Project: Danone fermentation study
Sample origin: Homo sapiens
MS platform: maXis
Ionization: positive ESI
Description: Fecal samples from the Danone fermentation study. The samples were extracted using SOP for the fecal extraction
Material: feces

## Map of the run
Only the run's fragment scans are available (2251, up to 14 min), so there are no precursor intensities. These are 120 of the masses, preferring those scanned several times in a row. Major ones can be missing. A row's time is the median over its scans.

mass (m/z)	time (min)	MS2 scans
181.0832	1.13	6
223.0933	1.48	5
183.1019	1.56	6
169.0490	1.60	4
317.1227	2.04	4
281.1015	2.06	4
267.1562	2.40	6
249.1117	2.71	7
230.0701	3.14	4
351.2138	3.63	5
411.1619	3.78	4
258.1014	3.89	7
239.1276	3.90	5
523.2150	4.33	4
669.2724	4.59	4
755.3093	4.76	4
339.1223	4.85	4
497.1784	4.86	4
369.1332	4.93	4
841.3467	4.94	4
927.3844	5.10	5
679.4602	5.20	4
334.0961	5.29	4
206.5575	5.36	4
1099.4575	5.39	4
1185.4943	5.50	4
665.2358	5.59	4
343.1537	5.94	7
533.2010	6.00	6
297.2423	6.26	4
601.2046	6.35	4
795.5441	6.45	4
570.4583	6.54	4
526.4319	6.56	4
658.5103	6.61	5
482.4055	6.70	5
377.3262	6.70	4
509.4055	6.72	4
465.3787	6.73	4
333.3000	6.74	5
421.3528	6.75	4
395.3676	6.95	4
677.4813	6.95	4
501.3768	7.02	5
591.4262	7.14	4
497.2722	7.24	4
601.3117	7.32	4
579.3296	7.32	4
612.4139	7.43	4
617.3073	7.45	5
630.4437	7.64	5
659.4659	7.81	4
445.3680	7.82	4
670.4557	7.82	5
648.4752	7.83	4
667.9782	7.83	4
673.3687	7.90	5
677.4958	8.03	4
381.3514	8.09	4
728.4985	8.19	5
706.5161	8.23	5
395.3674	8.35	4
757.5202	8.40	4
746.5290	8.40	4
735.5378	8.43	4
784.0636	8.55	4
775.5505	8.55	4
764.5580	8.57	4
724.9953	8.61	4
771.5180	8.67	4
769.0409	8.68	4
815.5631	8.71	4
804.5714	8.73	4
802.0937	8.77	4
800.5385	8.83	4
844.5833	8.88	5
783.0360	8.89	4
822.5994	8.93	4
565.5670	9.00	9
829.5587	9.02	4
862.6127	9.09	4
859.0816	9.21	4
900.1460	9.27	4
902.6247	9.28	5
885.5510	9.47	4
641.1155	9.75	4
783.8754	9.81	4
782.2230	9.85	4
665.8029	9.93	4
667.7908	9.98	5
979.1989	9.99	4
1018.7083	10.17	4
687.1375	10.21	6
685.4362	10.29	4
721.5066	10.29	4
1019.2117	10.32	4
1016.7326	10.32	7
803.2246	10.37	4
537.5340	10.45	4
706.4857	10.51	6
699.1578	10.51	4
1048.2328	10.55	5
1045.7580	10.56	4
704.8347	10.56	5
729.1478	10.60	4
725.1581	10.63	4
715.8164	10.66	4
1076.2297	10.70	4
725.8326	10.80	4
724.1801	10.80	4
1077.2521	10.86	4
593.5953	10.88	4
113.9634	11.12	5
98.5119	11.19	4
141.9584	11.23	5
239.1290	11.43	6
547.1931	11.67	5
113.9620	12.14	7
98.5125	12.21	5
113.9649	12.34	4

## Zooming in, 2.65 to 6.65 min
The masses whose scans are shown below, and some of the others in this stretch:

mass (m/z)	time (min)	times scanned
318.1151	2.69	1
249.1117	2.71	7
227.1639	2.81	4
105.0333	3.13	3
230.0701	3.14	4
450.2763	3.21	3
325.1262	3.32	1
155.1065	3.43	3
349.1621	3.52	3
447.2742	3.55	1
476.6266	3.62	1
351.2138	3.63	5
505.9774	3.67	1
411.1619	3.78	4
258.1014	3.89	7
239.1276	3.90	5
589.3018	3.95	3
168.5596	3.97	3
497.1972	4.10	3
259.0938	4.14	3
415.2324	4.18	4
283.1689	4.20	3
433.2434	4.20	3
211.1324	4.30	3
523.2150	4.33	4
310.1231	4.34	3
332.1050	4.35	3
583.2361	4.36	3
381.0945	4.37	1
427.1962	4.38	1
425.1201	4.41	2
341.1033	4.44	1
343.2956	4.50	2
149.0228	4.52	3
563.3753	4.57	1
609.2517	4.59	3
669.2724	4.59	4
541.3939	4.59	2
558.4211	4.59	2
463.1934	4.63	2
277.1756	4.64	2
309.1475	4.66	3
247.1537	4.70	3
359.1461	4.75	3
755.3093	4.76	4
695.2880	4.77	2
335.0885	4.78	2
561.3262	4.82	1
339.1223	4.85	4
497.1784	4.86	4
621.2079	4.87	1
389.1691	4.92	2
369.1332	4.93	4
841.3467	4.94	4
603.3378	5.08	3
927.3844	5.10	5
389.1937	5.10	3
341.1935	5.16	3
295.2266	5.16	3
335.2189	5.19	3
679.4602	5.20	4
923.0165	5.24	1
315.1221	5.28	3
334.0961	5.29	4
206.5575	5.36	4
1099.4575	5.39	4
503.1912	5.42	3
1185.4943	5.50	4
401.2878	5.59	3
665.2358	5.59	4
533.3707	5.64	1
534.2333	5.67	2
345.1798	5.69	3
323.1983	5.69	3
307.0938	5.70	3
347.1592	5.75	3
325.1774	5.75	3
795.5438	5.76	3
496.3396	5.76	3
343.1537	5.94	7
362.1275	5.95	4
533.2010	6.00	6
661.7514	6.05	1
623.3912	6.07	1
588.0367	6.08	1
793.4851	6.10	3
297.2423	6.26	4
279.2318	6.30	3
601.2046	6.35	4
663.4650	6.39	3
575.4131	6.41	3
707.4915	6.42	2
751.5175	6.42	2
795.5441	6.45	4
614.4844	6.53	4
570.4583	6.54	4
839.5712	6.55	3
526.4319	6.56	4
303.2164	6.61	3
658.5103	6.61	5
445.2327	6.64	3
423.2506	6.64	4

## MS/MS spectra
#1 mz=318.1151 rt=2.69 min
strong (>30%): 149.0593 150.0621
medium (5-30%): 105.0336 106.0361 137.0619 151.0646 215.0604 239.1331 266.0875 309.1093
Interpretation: No formula scored well. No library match.

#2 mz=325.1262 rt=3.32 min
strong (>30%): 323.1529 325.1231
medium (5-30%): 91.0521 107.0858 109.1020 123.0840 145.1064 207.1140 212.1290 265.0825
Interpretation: Fragments with one fitting formula: 107.0858 C8H11+. No formula scored well. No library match.

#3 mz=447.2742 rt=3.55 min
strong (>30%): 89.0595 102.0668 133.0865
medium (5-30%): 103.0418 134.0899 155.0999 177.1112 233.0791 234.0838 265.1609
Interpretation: Tentative composition C26H39O6+. This scan alone may not settle the call. (p = 0.76)

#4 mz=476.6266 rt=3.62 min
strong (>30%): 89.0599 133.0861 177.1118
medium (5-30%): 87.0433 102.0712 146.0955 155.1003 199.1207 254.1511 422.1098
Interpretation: Fragments with one fitting formula: 146.0955 C10H12N+, 133.0861 C6H13O3+, 89.0599 C4H9O2+, 87.0433 C4H7O2+. No formula scored well. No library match.

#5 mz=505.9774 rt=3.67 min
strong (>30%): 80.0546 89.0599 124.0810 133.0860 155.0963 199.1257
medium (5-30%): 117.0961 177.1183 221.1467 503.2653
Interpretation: Fragments with one fitting formula: 133.0860 C6H13O3+, 89.0599 C4H9O2+. No formula scored well. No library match.

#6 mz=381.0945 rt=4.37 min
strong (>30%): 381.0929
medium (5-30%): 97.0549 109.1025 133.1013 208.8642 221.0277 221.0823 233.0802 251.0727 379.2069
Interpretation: Tentative composition C19H18NaO7+.

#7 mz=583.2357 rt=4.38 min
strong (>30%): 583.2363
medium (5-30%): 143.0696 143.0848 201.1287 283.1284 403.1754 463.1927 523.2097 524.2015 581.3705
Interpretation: The ion is C26H40NaO13+. This scan alone may not settle the call.

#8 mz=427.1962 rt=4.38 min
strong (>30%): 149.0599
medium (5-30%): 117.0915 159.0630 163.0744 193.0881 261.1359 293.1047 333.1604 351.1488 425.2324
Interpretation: Tentative composition C21H31O9+. Another ion of the same compound would help confirm this.

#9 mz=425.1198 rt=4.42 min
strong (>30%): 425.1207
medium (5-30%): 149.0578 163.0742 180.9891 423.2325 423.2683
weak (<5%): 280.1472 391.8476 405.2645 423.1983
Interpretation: Tentative composition C21H22NaO8+.

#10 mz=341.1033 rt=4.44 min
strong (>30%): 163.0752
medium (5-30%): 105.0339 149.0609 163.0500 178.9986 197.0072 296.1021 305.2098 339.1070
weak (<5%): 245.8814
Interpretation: The ion is C19H17O6+. This scan alone may not settle the call. (p = 0.94).
Assigned peaks:
- 105.0339 = C7H5O+
- 163.0752 = C10H11O2+
- 197.0072 = C8H5O6+

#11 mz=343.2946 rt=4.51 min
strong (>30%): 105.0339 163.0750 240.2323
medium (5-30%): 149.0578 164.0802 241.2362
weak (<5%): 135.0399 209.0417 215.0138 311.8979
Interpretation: Tentative composition C19H39N2O3+. This scan alone may not settle the call. (p = 0.87).
Assigned peaks:
- 105.0339 = C7H5O+
- 163.0750 = C10H11O2+
- 240.2323 = C15H30NO+

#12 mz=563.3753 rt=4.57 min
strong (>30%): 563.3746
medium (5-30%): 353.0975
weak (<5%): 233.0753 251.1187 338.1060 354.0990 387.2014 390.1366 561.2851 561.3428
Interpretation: Tentative composition C27H56NaO10+. Another ion of the same compound would help confirm this.

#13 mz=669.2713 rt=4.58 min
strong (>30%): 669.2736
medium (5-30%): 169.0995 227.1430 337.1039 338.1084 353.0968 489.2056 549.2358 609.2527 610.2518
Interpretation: Tentative composition C30H46NaO15+. This scan alone may not settle the call. (p = 0.81).
Assigned peaks:
- 227.1430 = C16H19O+
- 669.2736 = C30H46NaO15+ (precursor)

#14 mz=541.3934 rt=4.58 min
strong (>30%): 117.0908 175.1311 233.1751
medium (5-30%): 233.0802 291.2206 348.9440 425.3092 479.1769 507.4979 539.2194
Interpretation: [M+H]+ of C27H56O10, probably PPG (9), CC(O)COC(C)COC(C)COC(C)COC(C)COC(C)COC(C)COC(C)COC(C)CO. Much of the strong signal is not assigned to this ion.

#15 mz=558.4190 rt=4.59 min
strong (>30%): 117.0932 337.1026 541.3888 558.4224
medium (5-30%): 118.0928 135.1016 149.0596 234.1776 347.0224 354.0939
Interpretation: Elutes with scan 14, and together they fit one molecule, C27H56O10, as [M+H]+ there and [M+NH4]+ here. So this ion is probably C27H60NO10+.

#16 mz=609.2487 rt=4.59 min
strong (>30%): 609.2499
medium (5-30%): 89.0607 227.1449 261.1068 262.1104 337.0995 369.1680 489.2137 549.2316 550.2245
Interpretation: Tentative composition C28H42NaO13+. This scan alone may not settle the call.

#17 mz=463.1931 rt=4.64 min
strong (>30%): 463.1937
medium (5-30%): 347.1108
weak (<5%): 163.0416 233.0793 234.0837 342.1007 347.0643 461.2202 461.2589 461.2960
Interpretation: No formula scored well. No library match.

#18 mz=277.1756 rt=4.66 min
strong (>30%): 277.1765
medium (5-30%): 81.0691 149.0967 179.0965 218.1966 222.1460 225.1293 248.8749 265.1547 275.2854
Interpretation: Tentative composition C15H26NaO3+. This scan alone may not settle the call.

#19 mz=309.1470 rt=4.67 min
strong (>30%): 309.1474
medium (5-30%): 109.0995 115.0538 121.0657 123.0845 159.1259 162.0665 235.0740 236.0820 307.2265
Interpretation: Tentative composition C20H21O3+. This scan alone may not settle the call.

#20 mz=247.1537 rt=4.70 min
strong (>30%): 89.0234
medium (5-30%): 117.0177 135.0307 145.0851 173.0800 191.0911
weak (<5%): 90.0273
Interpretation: [M+H]+ of C12H22O5, probably dibutyl (s)-malate, CCCCOC(=O)CC(O)C(=O)OCCCC. (p = 0.74).
Candidates for C12H22O5 [M+H]+, with the chance of each:
- dibutyl (s)-malate, CCCCOC(=O)CC(O)C(=O)OCCCC, p=74%
- none of these, p=26%
Assigned peaks:
- 89.0234 = C3H5O3+
- 117.0177 = C4H5O4+
- 145.0851 = C7H13O3+
- 173.0800 = C8H13O4+
- 191.0911 = C8H15O5+

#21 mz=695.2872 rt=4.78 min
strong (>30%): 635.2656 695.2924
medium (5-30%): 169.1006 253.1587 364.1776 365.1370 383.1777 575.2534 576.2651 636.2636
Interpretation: Tentative composition C32H48NaO15+. This scan alone may not settle the call.

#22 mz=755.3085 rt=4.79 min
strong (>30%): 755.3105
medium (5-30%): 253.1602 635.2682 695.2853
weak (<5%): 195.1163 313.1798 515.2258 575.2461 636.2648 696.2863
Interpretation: Tentative composition C34H52NaO17+. (p = 0.67).
Assigned peaks:
- 195.1163 = C15H15+
- 313.1798 = C20H25O3+
- 515.2258 = C26H36NaO9+
- 575.2461 = C28H40NaO11+
- 636.2648 = C28H44O16+•
- 695.2853 = C32H48NaO15+
- 755.3105 = C34H52NaO17+ (precursor)

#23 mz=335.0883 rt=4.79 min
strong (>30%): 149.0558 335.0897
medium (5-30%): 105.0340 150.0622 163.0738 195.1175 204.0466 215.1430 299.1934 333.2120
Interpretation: The ion is C18H16NaO5+. Another ion of the same compound would help confirm this.

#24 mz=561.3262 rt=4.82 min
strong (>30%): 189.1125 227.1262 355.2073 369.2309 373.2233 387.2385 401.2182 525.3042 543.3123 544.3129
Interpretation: Tentative composition C28H49O11+. This scan alone may not settle the call.

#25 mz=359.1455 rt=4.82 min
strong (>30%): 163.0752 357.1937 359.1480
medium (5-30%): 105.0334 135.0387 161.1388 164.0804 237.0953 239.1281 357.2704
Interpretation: Tentative composition C18H24NaO6+. This scan alone may not settle the call. (p = 0.78).
Assigned peaks:
- 105.0334 = C7H5O+
- 163.0752 = C10H11O2+
- 239.1281 = C13H19O4+
- 359.1480 = C18H24NaO6+ (precursor)

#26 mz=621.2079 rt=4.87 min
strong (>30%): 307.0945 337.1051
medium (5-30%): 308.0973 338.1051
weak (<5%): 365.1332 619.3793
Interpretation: Ranked ion formulas (unconfirmed): C32H33N2O11+, score 0.09. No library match.

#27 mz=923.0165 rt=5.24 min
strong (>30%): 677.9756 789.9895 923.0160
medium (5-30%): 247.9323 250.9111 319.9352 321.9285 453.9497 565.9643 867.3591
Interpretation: No formula scored well. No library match.

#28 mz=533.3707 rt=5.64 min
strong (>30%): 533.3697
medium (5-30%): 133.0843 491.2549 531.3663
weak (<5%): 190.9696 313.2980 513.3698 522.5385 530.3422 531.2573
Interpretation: No formula scored well. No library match.

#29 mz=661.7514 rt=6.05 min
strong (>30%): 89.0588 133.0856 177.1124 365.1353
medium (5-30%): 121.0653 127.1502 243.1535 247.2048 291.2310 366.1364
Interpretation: Fragments with one fitting formula: 121.0653 C8H9O+, 89.0588 C4H9O2+. No formula scored well. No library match.

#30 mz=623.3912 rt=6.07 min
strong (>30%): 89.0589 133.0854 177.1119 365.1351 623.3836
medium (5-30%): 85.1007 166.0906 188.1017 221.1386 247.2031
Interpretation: Fragments with one fitting formula: 89.0589 C4H9O2+, 85.1007 C6H13+. No formula scored well. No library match.

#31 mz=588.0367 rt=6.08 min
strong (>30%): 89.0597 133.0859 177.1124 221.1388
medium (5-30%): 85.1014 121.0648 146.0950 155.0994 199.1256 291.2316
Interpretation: Fragments with one fitting formula: 133.0859 C6H13O3+, 121.0648 C8H9O+, 89.0597 C4H9O2+, 85.1014 C6H13+. No formula scored well. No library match.

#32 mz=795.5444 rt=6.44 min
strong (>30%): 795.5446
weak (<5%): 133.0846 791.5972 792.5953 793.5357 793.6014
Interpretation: The ion is C39H80NaO14+. Another ion of the same compound would help confirm this.

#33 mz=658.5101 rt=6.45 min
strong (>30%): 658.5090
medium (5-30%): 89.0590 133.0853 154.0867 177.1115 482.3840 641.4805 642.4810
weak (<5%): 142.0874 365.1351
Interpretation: Tentative composition C33H72NO11+. (p = 0.68).
Assigned peaks:
- 89.0590 = C4H9O2+
- 133.0853 = C6H13O3+
- 154.0867 = C8H12NO2+
- 177.1115 = C8H17O4+
- 641.4805 = C33H69O11+
- 658.5090 = C33H72NO11+ (precursor)

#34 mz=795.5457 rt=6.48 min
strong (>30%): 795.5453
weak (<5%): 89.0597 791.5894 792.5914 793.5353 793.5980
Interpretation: Tentative composition C39H80NaO14+. Another ion of the same compound would help confirm this.

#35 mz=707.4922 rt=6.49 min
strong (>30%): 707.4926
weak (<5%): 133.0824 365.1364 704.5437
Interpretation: Tentative composition C35H72NaO12+. Another ion of the same compound would help confirm this.

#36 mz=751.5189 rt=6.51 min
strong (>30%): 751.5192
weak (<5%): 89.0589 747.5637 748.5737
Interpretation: Tentative composition C37H76NaO13+. Another ion of the same compound would help confirm this.

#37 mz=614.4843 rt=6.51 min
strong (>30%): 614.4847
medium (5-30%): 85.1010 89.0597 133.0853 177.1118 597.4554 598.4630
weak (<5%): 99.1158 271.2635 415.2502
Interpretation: [M+NH4]+ of C31H64O10; a weak lead is CCCCCCCCCCCCCOCCOCCOCCOCCOCCOCCOCCOCCOCCO or something close to it. (p = 0.51).
Candidates for C31H64O10 [M+NH4]+, with the chance of each:
- CCCCCCCCCCCCCOCCOCCOCCOCCOCCOCCOCCOCCOCCO, p=37%
- CC(C)CCCCCCCCCCOCCOCCOCCOCCOCCOCCOCCOCCOCCO, p=6%
- CCCCCCCCCCC(C)COCCOCCOCCOCCOCCOCCOCCOCCOCCO, p=4%
- none of these, p=53%
Assigned peaks:
- 85.1010 = C6H13+
- 89.0597 = C4H9O2+
- 99.1158 = C7H15+
- 133.0853 = C6H13O3+
- 177.1118 = C8H17O4+
- 271.2635 = C17H35O2+
- 597.4554 = C31H65O10+
- 614.4847 = C31H68NO10+ (precursor)

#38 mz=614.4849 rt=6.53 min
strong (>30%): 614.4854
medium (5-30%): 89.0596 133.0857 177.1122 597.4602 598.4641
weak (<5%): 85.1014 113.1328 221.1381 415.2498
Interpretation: The ion is C31H68NO10+. (p = 0.98).
Assigned peaks:
- 85.1014 = C6H13+
- 89.0596 = C4H9O2+
- 113.1328 = C8H17+
- 133.0857 = C6H13O3+
- 177.1122 = C8H17O4+
- 221.1381 = C10H21O5+
- 614.4854 = C31H68NO10+ (precursor)

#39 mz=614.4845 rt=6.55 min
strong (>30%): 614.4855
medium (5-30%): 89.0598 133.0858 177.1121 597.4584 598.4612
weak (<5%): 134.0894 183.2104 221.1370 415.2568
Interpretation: [M+NH4]+ of C31H64O10; a weak lead is CCCCCCCCCCCCCOCCOCCOCCOCCOCCOCCOCCOCCOCCO or something close to it. (p = 0.51).
Candidates for C31H64O10 [M+NH4]+, with the chance of each:
- CCCCCCCCCCCCCOCCOCCOCCOCCOCCOCCOCCOCCOCCO, p=37%
- CC(C)CCCCCCCCCCOCCOCCOCCOCCOCCOCCOCCOCCOCCO, p=6%
- CCCCCCCCCCC(C)COCCOCCOCCOCCOCCOCCOCCOCCOCCO, p=4%
- none of these, p=53%
Assigned peaks:
- 89.0598 = C4H9O2+
- 133.0858 = C6H13O3+
- 177.1121 = C8H17O4+
- 183.2104 = C13H27+
- 221.1370 = C10H21O5+
- 597.4584 = C31H65O10+
- 614.4855 = C31H68NO10+ (precursor)

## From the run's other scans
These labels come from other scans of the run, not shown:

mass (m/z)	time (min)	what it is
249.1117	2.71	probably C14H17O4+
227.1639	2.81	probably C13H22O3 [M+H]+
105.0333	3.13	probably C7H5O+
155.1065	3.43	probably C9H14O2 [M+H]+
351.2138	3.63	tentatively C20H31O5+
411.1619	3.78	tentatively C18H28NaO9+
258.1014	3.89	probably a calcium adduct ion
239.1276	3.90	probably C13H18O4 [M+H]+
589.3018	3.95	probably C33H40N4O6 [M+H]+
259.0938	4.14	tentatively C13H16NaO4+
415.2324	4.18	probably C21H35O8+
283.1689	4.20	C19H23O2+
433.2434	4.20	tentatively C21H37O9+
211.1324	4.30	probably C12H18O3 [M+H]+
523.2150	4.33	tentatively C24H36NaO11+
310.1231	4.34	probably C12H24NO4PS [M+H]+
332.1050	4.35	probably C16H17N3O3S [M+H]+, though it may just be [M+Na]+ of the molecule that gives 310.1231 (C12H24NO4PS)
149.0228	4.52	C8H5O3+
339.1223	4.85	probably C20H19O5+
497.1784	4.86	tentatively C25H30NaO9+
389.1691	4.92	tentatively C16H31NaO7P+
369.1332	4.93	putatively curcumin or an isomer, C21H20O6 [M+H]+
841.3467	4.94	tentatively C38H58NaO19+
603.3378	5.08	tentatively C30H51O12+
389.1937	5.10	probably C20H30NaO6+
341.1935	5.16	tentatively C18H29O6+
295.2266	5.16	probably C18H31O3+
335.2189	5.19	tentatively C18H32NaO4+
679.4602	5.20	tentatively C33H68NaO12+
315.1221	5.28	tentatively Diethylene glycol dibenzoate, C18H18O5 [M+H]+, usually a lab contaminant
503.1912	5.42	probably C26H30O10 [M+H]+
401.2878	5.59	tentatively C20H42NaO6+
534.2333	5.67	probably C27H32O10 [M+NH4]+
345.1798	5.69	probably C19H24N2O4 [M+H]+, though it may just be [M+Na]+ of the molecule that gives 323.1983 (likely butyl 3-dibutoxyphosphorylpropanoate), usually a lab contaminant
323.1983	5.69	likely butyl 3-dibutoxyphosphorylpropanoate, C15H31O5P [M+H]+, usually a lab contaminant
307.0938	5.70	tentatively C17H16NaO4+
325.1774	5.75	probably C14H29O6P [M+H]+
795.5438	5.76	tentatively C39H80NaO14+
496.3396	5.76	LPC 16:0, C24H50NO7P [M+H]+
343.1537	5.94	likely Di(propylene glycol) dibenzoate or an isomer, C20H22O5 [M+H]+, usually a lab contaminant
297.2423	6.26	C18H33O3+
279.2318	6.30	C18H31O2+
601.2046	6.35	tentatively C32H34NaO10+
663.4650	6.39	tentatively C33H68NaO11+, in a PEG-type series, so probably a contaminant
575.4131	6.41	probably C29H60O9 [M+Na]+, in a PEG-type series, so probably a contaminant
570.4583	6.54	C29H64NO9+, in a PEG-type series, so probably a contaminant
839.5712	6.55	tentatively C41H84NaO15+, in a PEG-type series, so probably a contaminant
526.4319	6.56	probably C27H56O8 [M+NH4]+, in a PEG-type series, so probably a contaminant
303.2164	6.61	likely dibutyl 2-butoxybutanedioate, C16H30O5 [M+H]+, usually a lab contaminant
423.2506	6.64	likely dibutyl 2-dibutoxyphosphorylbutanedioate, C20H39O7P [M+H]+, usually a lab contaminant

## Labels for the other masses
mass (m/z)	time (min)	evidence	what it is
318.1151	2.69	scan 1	no label
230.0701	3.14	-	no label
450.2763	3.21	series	probably an ethoxylated polymer, in a series 44.026 Da apart in neutral mass
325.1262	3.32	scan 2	no label
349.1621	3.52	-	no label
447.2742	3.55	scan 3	tentatively C26H39O6+
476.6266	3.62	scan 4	no label
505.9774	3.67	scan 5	no label
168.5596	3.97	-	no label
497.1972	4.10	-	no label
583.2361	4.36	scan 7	probably C26H40NaO13+
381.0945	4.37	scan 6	tentatively C19H18NaO7+
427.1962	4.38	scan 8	tentatively C21H31O9+
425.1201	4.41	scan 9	tentatively C21H22NaO8+
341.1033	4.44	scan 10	probably C19H17O6+
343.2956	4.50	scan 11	tentatively C19H39N2O3+
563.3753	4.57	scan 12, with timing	probably [M+Na]+ of the molecule that gives 541.3939 (likely PPG (9)), usually a lab contaminant
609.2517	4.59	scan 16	tentatively C28H42NaO13+
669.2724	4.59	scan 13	tentatively C30H46NaO15+
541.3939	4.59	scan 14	likely PPG (9), C27H56O10 [M+H]+ (the spectrum may be mixed), usually a lab contaminant
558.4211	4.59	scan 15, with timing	probably [M+NH4]+ of the molecule that gives 541.3939 (likely PPG (9)), usually a lab contaminant
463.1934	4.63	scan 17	no label
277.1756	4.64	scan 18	tentatively C15H26NaO3+
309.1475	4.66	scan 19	tentatively C20H21O3+
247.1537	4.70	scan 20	likely dibutyl (s)-malate, C12H22O5 [M+H]+, usually a lab contaminant
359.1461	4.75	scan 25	tentatively C18H24NaO6+
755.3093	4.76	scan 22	tentatively C34H52NaO17+
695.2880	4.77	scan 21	tentatively C32H48NaO15+
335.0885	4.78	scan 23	probably C18H16NaO5+
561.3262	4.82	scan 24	tentatively C28H49O11+
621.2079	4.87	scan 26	no label
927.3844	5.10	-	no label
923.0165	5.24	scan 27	no label
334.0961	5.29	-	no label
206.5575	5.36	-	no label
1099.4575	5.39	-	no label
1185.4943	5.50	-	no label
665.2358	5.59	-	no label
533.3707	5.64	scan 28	no label
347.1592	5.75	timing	probably [M+Na]+ of the molecule that gives 325.1774 (C14H29O6P)
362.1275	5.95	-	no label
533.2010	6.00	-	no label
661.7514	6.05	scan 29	no label
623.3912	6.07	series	probably an ethoxylated polymer, in a series 44.026 Da apart in neutral mass
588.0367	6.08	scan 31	no label
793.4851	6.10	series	probably an ethoxylated polymer, in a series 44.026 Da apart in neutral mass
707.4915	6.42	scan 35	tentatively C35H72NaO12+, in a PEG-type series, so probably a contaminant
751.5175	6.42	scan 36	tentatively C37H76NaO13+, in a PEG-type series, so probably a contaminant
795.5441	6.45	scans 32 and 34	probably C39H80NaO14+, in a PEG-type series, so probably a contaminant
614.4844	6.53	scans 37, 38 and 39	tentatively CCCCCCCCCCCCCOCCOCCOCCOCCOCCOCCOCCOCCOCCO or an isomer, C31H64O10 [M+NH4]+, usually a lab contaminant
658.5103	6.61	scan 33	tentatively C33H72NO11+, in a PEG-type series, so probably a contaminant
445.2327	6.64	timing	probably [M+Na]+ of the molecule that gives 423.2506 (likely dibutyl 2-dibutoxyphosphorylbutanedioate), usually a lab contaminant

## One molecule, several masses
- At 4.59 min, 3 masses probably come from one molecule, likely PPG (9) (C27H56O10), usually a lab contaminant: 541.3939 [M+H]+, 563.3753 [M+Na]+ and 558.4211 [M+NH4]+.
- At 5.75 min, 2 masses probably come from one molecule, C14H29O6P: 325.1774 [M+H]+ and 347.1592 [M+Na]+.
- At 6.64 min, 2 masses probably come from one molecule, likely dibutyl 2-dibutoxyphosphorylbutanedioate (C20H39O7P), usually a lab contaminant: 423.2506 [M+H]+ and 445.2327 [M+Na]+.